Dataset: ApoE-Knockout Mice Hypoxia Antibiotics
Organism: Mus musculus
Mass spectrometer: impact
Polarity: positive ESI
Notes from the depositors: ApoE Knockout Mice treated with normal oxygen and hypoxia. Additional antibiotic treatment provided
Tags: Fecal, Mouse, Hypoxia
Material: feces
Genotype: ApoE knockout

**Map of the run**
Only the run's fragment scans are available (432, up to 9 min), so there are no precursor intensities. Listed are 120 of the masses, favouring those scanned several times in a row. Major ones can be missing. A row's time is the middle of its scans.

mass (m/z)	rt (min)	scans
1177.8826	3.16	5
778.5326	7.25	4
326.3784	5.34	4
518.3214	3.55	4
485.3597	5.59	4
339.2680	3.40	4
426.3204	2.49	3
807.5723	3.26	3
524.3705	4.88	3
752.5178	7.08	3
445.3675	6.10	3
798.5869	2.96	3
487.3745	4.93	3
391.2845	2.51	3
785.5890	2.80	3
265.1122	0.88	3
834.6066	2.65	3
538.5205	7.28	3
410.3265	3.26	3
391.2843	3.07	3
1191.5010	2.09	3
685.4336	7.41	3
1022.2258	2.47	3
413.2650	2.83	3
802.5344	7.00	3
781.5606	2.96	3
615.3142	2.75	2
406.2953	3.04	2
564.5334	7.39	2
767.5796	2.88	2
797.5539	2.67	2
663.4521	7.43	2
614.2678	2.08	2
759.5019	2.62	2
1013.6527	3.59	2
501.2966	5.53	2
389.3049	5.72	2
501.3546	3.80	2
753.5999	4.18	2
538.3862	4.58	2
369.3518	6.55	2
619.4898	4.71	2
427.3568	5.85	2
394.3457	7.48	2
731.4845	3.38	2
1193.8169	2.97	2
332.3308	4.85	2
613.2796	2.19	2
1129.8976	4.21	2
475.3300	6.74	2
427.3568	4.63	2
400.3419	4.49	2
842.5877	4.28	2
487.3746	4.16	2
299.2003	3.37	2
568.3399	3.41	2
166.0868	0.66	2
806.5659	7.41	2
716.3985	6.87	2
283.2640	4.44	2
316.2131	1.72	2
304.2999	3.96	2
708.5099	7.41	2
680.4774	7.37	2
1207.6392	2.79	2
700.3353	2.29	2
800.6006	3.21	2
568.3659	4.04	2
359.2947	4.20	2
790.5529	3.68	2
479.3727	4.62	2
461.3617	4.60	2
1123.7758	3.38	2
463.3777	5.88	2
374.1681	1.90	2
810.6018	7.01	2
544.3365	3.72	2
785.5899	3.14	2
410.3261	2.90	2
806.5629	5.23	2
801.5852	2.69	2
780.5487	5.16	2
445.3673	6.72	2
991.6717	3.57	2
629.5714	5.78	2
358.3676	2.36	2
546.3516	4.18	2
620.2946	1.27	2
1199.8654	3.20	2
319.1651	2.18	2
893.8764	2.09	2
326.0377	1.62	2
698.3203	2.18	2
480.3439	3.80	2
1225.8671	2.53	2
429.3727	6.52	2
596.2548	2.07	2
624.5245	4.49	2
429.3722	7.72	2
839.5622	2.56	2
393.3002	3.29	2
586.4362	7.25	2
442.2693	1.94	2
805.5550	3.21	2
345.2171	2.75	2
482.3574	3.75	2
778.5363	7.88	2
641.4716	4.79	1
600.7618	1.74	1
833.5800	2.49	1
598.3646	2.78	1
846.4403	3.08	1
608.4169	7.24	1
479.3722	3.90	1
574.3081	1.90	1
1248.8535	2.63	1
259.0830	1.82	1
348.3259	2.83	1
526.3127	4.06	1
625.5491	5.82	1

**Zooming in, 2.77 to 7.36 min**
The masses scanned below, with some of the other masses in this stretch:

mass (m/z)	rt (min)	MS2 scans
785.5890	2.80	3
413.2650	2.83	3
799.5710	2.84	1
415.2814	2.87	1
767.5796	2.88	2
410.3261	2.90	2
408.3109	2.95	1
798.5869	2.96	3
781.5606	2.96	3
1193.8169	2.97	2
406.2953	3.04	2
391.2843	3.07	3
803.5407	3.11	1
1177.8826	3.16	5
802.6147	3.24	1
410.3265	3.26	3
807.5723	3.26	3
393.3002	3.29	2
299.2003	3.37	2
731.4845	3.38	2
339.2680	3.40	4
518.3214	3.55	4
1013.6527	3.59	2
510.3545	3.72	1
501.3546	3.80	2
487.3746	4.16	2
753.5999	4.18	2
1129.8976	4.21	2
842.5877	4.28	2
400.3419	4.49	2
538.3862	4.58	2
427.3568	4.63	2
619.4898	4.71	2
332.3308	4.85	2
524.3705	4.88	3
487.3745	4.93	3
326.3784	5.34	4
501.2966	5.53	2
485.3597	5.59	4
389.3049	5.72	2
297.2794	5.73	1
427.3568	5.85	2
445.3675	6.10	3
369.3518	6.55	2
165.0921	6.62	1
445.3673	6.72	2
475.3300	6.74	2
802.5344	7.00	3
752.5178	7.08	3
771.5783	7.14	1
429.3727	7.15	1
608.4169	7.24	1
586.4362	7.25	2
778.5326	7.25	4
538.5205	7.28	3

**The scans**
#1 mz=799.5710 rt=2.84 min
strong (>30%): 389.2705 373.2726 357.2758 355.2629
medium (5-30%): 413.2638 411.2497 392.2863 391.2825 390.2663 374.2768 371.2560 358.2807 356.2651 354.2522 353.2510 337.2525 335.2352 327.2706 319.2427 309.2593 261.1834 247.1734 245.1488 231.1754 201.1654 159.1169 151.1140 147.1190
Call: Ion formula C48H79O9+; adduct and structure open. This ion alone may not settle the call.
Fragment ions: 159.1169 C12H15+; 201.1654 C15H21+; 231.1754 C16H23O+; 261.1834 C17H25O2+; 309.2593 C23H33+; 319.2427 C24H31+; 327.2706 C23H35O+; 335.2352 C24H31O+; 337.2525 C24H33O+; 355.2629 C24H35O2+; 371.2560 C24H35O3+; 373.2726 C24H37O3+; 389.2705 C24H37O4+; 391.2825 C24H39O4+

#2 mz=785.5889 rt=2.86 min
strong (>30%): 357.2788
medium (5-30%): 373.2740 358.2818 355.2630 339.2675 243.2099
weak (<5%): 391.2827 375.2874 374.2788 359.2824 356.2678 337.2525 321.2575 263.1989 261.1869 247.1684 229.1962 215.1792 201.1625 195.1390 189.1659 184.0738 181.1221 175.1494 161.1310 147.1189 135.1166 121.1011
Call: Ion formula C48H81O8+; adduct and structure open.
Fragment ions: 189.1659 C14H21+; 195.1390 C12H19O2+; 243.2099 C18H27+; 339.2675 C24H35O+; 355.2630 C24H35O2+; 357.2788 C24H37O2+; 373.2740 C24H37O3+

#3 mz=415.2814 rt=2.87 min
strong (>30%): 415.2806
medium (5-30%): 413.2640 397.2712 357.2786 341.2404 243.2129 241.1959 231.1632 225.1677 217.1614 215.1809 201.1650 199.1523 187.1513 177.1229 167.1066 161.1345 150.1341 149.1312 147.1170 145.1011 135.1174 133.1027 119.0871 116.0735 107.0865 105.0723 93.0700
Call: Likely ChenoDeoxyCholic acid, CC(CCC(=O)O)C1CCC2C3C(O)CC4CC(O)CCC4(C)C3CCC12C or a close isomer (C24H40O4, [M+Na]+). Likely class: Steroids and steroid derivatives.
Chance of each structure for C24H40O4 [M+Na]+: ChenoDeoxyCholic acid, CC(CCC(=O)O)C1CCC2C3C(O)CC4CC(O)CCC4(C)C3CCC12C 0.07; CC(CCC(=O)O)C1CCC2C1C(C)CC1C2C(O)CC2CC(O)CCC21C 0.03; Deoxycholic acid, CC(CCC(=O)O)C1CCC2C3CCC4CC(O)CCC4(C)C3CC(O)C12C 0.03; not listed 0.87
Fragment ions: 93.0700 C7H9+; 107.0865 C8H11+; 119.0871 C9H11+; 133.1027 C10H13+; 135.1174 C10H15+; 145.1011 C11H13+; 147.1170 C11H15+; 167.1066 C10H15O2+; 201.1650 C15H21+; 215.1809 C16H23+; 241.1959 C18H25+; 243.2129 C18H27+; 397.2712 C24H38NaO3+ loss of H2O; 415.2806 precursor

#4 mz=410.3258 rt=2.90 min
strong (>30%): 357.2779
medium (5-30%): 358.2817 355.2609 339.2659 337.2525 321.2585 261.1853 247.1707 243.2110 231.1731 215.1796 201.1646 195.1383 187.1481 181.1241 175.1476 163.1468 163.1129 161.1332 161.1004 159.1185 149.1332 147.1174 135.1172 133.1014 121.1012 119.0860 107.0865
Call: Comes out with scan 3, and the two masses fit one molecule, C24H40O4, as [M+Na]+ there and [M+NH4]+ here. Going by this scan only: [M+NH4]+ of C24H40O4. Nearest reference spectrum Deoxycholic acid, CC(CCC(=O)O)C1CCC2C3CCC4CC(O)CCC4(C)C3CC(O)C12C; the fit is partial, so an isomer is as likely. Alternative with the same formula: ChenoDeoxyCholic acid (CC(CCC(=O)O)C1CCC2C3C(O)CC4CC(O)CCC4(C)C3CCC12C).
Fragment ions: 107.0865 C8H11+; 119.0860 C9H11+; 121.1012 C9H13+; 133.1014 C10H13+; 135.1172 C10H15+; 147.1174 C11H15+; 149.1332 C11H17+; 159.1185 C12H15+; 161.1332 C12H17+; 175.1476 C13H19+; 181.1241 C11H17O2+; 187.1481 C14H19+; 195.1383 C12H19O2+; 201.1646 C15H21+; 215.1796 C16H23+; 321.2585 C24H33+; 339.2659 C24H35O+; 357.2779 C24H37O2+ loss of 2 H2O + NH3

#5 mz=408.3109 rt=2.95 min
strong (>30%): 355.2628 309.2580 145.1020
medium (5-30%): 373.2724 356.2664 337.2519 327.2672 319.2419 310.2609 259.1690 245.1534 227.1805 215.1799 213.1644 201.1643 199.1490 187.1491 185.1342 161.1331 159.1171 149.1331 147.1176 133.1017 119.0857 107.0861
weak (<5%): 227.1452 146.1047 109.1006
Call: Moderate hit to 12-Ketolithocholic acid, CC(CCC(=O)O)C1CCC2C3CCC4CC(O)CCC4(C)C3CC(=O)C12C; C24H38O4 as [M+NH4]+. The formula is firmer than the structure.
Fragment ions: 107.0861 C8H11+; 109.1006 C8H13+; 119.0857 C9H11+; 133.1017 C10H13+; 145.1020 C11H13+; 147.1176 C11H15+; 149.1331 C11H17+; 159.1171 C12H15+; 161.1331 C12H17+; 185.1342 C14H17+; 187.1491 C14H19+; 199.1490 C15H19+; 201.1643 C15H21+; 213.1644 C16H21+; 215.1799 C16H23+; 309.2580 C23H33+; 337.2519 C24H33O+; 355.2628 C24H35O2+ loss of 2 H2O + NH3; 373.2724 C24H37O3+ loss of H2O + NH3

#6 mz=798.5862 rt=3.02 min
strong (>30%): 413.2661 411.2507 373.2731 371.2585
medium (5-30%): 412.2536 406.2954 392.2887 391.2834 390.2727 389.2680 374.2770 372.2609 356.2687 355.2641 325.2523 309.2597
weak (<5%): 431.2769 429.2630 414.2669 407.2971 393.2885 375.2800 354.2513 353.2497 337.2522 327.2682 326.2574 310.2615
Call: Ion formula C48H80NO8+; adduct and structure open. This ion alone may not settle the call.
Fragment ions: 309.2597 C23H33+; 325.2523 C23H33O+; 353.2497 C24H33O2+; 355.2641 C24H35O2+; 371.2585 C24H35O3+; 373.2731 C24H37O3+; 389.2680 C24H37O4+; 391.2834 C24H39O4+; 406.2954 C24H40NO4+; 411.2507 C26H35O4+; 413.2661 C26H37O4+

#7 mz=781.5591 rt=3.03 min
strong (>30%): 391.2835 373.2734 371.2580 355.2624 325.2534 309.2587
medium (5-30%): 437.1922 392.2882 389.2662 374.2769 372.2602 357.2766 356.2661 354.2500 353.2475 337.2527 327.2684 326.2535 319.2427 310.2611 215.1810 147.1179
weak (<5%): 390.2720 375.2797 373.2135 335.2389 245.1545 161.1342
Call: Elutes with scan 5, and the two masses fit one molecule, C24H38O4, as [M+NH4]+ there and [2M+H]+ here. That would make the ion C48H77O8+.
Fragment ions: 147.1179 C11H15+; 215.1810 C16H23+; 309.2587 C23H33+; 319.2427 C24H31+; 325.2534 C23H33O+; 327.2684 C23H35O+; 337.2527 C24H33O+; 353.2475 C24H33O2+; 355.2624 C24H35O2+; 357.2766 C24H37O2+; 371.2580 C24H35O3+; 373.2734 C24H37O3+; 389.2662 C24H37O4+; 391.2835 C24H39O4+

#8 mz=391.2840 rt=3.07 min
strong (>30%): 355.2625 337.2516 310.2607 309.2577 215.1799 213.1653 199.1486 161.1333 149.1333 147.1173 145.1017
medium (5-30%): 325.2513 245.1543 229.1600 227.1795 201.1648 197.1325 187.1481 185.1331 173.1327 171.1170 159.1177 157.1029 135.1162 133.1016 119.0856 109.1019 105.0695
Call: Neutral formula C24H38O4 ([M+H]+); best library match 12-Ketolithocholic acid, SMILES CC(CCC(=O)O)C1CCC2C3CCC4CC(O)CCC4(C)C3CC(=O)C12C. Isomers are not excluded.
Fragment ions: 105.0695 C8H9+; 109.1019 C8H13+; 119.0856 C9H11+; 133.1016 C10H13+; 135.1162 C10H15+; 145.1017 C11H13+; 147.1173 C11H15+; 149.1333 C11H17+; 157.1029 C12H13+; 159.1177 C12H15+; 161.1333 C12H17+; 171.1170 C13H15+; 173.1327 C13H17+; 185.1331 C14H17+; 187.1481 C14H19+; 199.1486 C15H19+; 201.1648 C15H21+; 213.1653 C16H21+; 215.1799 C16H23+; 227.1795 C17H23+; 229.1600 C16H21O+; 245.1543 C16H21O2+; 309.2577 C23H33+; 337.2516 C24H33O+ loss of 3 H2O; 355.2625 C24H35O2+ loss of 2 H2O

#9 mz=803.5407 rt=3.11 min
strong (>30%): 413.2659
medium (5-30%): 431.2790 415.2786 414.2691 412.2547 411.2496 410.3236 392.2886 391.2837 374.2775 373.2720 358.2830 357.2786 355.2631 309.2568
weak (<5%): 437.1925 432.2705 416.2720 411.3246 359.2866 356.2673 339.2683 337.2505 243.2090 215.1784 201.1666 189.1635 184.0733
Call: Comes out with scan 8, and the two masses fit one molecule, C24H38O4, as [M+H]+ there and [2M+Na]+ here. The ion is then C48H76NaO8+.
Fragment ions: 411.2496 C24H36NaO4+

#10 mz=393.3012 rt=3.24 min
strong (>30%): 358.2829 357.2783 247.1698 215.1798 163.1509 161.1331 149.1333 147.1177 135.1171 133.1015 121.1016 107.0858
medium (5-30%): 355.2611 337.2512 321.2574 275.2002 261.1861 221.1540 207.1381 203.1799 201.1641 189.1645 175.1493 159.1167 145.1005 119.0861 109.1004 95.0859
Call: Tentatively Deoxycholic acid, CC(CCC(=O)O)C1CCC2C3CCC4CC(O)CCC4(C)C3CC(O)C12C or a related isomer (C24H40O4, [M+H]+).
Chance of each structure for C24H40O4 [M+H]+: Deoxycholic acid, CC(CCC(=O)O)C1CCC2C3CCC4CC(O)CCC4(C)C3CC(O)C12C 0.37; Hyodeoxycholic acid, CC(CCC(=O)O)C1CCC2C3CC(O)C4CC(O)CCC4(C)C3CCC12C 0.11; ChenoDeoxyCholic acid, CC(CCC(=O)O)C1CCC2C3C(O)CC4CC(O)CCC4(C)C3CCC12C 0.11; CC(CCC(=O)O)C1CCC2C3CCC4CC(O)CCC4(C)C3C(O)CC12C 0.04; not listed 0.37
Fragment ions: 95.0859 C7H11+; 107.0858 C8H11+; 109.1004 C8H13+; 119.0861 C9H11+; 121.1016 C9H13+; 133.1015 C10H13+; 135.1171 C10H15+; 145.1005 C11H13+; 147.1177 C11H15+; 149.1333 C11H17+; 159.1167 C12H15+; 161.1331 C12H17+; 175.1493 C13H19+; 189.1645 C14H21+; 201.1641 C15H21+; 203.1799 C15H23+; 207.1381 C13H19O2+; 215.1798 C16H23+; 221.1540 C14H21O2+; 247.1698 C16H23O2+; 261.1861 C17H25O2+; 275.2002 C18H27O2+; 321.2574 C24H33+; 357.2783 C24H37O2+ loss of 2 H2O

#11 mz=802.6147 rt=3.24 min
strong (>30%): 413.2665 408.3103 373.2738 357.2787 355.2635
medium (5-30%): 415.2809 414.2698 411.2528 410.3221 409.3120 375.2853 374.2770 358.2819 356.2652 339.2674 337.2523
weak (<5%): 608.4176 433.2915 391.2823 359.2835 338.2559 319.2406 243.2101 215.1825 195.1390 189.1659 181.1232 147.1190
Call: Elutes with scan 10, and together they fit one molecule, C24H40O4, as [M+H]+ there and [2M+NH4]+ here. So this ion is probably C48H84NO8+.
Fragment ions: 337.2523 C24H33O+; 339.2674 C24H35O+; 355.2635 C24H35O2+; 357.2787 C24H37O2+; 373.2738 C24H37O3+; 408.3103 C24H42NO4+; 411.2528 C26H35O4+; 413.2665 C26H37O4+

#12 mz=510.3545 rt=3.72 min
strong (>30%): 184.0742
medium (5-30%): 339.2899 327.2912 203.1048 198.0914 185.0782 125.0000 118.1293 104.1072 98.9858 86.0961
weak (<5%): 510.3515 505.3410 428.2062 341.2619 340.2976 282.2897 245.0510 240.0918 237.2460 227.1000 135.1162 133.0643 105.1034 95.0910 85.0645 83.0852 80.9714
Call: Level 3: LPC 17:0 | C25H52NO7P | [M+H]+.
Fragment ions: 83.0852 C6H11+; 85.0645 C5H9O+; 86.0961 C5H12N+; 98.9858 H4O4P+; 104.1072 C5H14NO+; 125.0000 C2H6O4P+; 133.0643 C9H9O+; 135.1162 C10H15+; 184.0742 C5H15NO4P+; 198.0914 C13H12NO+; 327.2912 C20H39O3+; 339.2899 C21H39O3+; 510.3515 precursor

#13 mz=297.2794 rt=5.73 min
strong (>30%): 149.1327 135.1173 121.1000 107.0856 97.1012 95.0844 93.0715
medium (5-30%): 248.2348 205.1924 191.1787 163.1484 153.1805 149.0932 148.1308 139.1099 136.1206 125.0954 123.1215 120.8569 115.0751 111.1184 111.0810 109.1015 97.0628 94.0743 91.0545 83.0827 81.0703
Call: Ion formula C19H37O2+; adduct and structure open.
Fragment ions: 81.0703 C6H9+; 91.0545 C7H7+; 93.0715 C7H9+; 95.0844 C7H11+; 97.1012 C7H13+; 107.0856 C8H11+; 109.1015 C8H13+; 111.0810 C7H11O+; 111.1184 C8H15+; 115.0751 C6H11O2+; 121.1000 C9H13+; 125.0954 C8H13O+; 135.1173 C10H15+; 149.1327 C11H17+; 163.1484 C12H19+

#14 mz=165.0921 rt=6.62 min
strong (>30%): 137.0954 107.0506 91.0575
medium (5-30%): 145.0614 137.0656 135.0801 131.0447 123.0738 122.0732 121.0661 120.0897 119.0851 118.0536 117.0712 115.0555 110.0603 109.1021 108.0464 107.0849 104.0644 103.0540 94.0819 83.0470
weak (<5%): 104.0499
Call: Ion C10H13O2+, likely [M+H]+ of C10H12O2; structure open.
Fragment ions: 103.0540 C8H7+ loss of C2H6O2; 107.0506 C7H7O+ loss of C3H6O; 107.0849 C8H11+ loss of C2H2O2; 109.1021 C8H13+ loss of C2O2; 115.0555 C9H7+; 117.0712 C9H9+ loss of CH4O2; 119.0851 C9H11+ loss of CH2O2; 121.0661 C8H9O+ loss of C2H4O; 135.0801 C9H11O+ loss of CH2O; 137.0954 C9H13O+ loss of CO

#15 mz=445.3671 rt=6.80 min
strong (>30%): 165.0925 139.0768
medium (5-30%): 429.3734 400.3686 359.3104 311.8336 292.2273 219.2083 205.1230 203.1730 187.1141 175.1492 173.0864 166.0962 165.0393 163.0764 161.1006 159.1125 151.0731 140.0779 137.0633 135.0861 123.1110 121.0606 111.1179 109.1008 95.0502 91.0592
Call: Ion formula C29H49O3+; adduct and structure open.
Fragment ions: 95.0502 C6H7O+; 109.1008 C8H13+; 111.1179 C8H15+; 139.0768 C8H11O2+; 163.0764 C10H11O2+; 165.0925 C10H13O2+; 175.1492 C13H19+; 205.1230 C13H17O2+

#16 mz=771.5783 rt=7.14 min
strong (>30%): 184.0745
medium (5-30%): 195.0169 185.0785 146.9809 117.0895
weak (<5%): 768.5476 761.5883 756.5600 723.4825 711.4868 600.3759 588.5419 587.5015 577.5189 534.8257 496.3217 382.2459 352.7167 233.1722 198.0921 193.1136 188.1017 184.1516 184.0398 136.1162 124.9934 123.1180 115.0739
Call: Tentative composition C43H81NO8P+.

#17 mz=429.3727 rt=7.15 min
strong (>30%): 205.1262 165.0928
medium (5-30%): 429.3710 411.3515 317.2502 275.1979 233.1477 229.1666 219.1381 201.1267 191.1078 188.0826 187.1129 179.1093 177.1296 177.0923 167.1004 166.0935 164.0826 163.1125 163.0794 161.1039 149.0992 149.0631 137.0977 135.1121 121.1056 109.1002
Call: Tentative composition C29H49O2+.
Fragment ions: 109.1002 C8H13+; 137.0977 C9H13O+; 163.1125 C11H15O+; 165.0928 C10H13O2+; 177.0923 C11H13O2+; 187.1129 C13H15O+; 191.1078 C12H15O2+; 201.1267 C14H17O+; 219.1381 C14H19O2+; 317.2502 C21H33O2+; 429.3710 precursor

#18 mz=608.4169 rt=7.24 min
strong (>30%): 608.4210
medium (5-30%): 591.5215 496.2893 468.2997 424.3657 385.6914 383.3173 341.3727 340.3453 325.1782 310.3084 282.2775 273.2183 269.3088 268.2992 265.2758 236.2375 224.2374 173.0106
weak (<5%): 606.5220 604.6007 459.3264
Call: Tentative composition C36H60NNaO3P+. This ion alone may not settle the call.

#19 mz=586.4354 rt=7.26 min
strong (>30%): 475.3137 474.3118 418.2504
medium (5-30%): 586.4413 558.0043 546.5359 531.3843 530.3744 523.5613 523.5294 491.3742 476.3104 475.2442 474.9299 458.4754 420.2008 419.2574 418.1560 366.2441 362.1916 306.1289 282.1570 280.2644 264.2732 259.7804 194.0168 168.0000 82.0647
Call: Ion C36H61NO3P+, likely [M+H]+ of C36H60NO3P; structure open.
Chance of each structure for C36H60NO3P [M+H]+: CCCCN(CCCC)P(=O)(Oc1ccc(C(C)(C)C)cc1C(C)(C)C)Oc1ccc(C(C)(C)C)cc1C(C)(C)C (in silico) 0.11; CC(C)(C)c1cc(C(C)(C)C)c(OP(N)(=O)Oc2c(C(C)(C)C)cc(C(C)(C)C)cc2C(C)(C)C)c(C(C)(C)C)c1 (in silico) 0.03; not listed 0.86
Fragment ions: 82.0647 C5H8N+; 362.1916 C20H29NO3P+; 418.2504 C24H37NO3P+; 474.3118 C28H45NO3P+; 530.3744 C32H53NO3P+ loss of C4H8; 586.4413 precursor

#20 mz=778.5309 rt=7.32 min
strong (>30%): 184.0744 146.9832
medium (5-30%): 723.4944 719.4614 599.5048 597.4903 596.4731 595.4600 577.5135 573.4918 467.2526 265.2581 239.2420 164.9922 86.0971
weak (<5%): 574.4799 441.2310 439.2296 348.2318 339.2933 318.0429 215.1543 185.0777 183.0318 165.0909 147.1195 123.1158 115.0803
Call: Ion C44H77NO8P+, likely [M+H]+ of C44H76NO8P; structure open.
Fragment ions: 86.0971 C5H12N+; 146.9832 C4H4O4P+; 573.4918 C37H65O4+; 599.5048 C39H67O4+; 719.4614 C41H68O8P+ loss of C3H9N; 723.4944 C41H72O8P+ loss of C3H5N

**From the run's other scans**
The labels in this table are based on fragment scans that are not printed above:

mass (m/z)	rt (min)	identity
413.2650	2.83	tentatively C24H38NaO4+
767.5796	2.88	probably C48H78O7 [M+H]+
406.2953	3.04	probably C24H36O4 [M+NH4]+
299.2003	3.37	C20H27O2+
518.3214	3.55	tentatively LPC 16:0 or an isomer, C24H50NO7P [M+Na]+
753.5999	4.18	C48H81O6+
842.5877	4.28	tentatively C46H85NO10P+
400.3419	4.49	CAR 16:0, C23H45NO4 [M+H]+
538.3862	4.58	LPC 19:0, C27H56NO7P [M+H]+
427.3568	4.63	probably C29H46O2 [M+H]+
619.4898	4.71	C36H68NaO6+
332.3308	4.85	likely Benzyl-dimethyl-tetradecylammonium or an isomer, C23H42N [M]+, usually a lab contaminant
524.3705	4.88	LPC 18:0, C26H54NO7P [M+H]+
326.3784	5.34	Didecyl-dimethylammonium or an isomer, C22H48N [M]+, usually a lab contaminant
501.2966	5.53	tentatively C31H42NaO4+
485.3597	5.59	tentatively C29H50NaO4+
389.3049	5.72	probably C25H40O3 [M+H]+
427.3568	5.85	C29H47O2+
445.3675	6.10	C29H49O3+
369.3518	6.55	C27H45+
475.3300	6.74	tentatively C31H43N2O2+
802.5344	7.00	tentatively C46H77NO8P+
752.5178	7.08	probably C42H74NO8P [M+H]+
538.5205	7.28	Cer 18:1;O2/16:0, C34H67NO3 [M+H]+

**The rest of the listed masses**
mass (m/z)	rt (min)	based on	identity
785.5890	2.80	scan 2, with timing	probably [2M+H]+ of the molecule that gives 415.2814 (likely ChenoDeoxyCholic acid or an isomer)
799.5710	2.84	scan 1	probably C48H79O9+
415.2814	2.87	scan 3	likely ChenoDeoxyCholic acid or an isomer, C24H40O4 [M+Na]+
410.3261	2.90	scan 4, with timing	tentatively Deoxycholic acid or an isomer, C24H40O4 [M+NH4]+, though it may just be [M+NH4]+ of the molecule that gives 415.2814 (likely ChenoDeoxyCholic acid or an isomer)
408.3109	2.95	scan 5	tentatively 12-Ketolithocholic acid or an isomer, C24H38O4 [M+NH4]+
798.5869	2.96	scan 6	probably C48H80NO8+
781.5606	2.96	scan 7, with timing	probably [2M+H]+ of the molecule that gives 408.3109 (tentatively 12-Ketolithocholic acid or an isomer)
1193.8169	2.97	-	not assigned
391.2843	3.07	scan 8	putatively 12-Ketolithocholic acid, C24H38O4 [M+H]+
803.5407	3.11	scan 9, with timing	probably [2M+Na]+ of the molecule that gives 391.2843 (putatively 12-Ketolithocholic acid)
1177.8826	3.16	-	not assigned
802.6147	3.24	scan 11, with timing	probably [2M+NH4]+ of the molecule that gives 393.3002 (tentatively Deoxycholic acid or an isomer)
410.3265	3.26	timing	probably [M+NH4]+ of the molecule that gives 393.3002 (tentatively Deoxycholic acid or an isomer)
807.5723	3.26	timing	probably [2M+Na]+ of the molecule that gives 393.3002 (tentatively Deoxycholic acid or an isomer)
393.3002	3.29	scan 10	tentatively Deoxycholic acid or an isomer, C24H40O4 [M+H]+
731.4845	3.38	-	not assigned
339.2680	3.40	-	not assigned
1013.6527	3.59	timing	probably [2M+Na]+ of the molecule that gives 518.3214 (tentatively LPC 16:0 or an isomer)
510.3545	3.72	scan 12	LPC 17:0, C25H52NO7P [M+H]+
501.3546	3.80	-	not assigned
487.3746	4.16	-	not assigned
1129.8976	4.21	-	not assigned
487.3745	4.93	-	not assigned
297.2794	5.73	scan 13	C19H37O2+
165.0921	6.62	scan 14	probably C10H12O2 [M+H]+
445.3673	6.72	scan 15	C29H49O3+
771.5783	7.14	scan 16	perhaps an isotope peak of C43H81NO8P+
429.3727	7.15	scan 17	tentatively C29H49O2+
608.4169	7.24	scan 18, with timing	probably [M+Na]+ of the molecule that gives 586.4362 (C36H60NO3P)
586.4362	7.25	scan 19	probably C36H60NO3P [M+H]+
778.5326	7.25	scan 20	probably C44H76NO8P [M+H]+

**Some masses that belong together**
- At 2.87 min, 2 masses probably come from one molecule, likely ChenoDeoxyCholic acid or an isomer (C24H40O4): 415.2814 [M+Na]+ and 785.5890 [2M+H]+.
- At 2.95 min, 2 masses probably come from one molecule, tentatively 12-Ketolithocholic acid or an isomer (C24H38O4): 408.3109 [M+NH4]+ and 781.5606 [2M+H]+.
- At 3.07 min, 2 masses probably come from one molecule, putatively 12-Ketolithocholic acid (C24H38O4): 391.2843 [M+H]+ and 803.5407 [2M+Na]+.
- At 3.29 min, 4 masses probably come from one molecule, tentatively Deoxycholic acid or an isomer (C24H40O4): 393.3002 [M+H]+, 410.3265 [M+NH4]+, 807.5723 [2M+Na]+ and 802.6147 [2M+NH4]+.
- At 3.55 min, 2 masses probably come from one molecule, tentatively LPC 16:0 or an isomer (C24H50NO7P): 518.3214 [M+Na]+ and 1013.6527 [2M+Na]+.
- At 7.25 min, 2 masses probably come from one molecule, C36H60NO3P: 586.4362 [M+H]+ and 608.4169 [M+Na]+.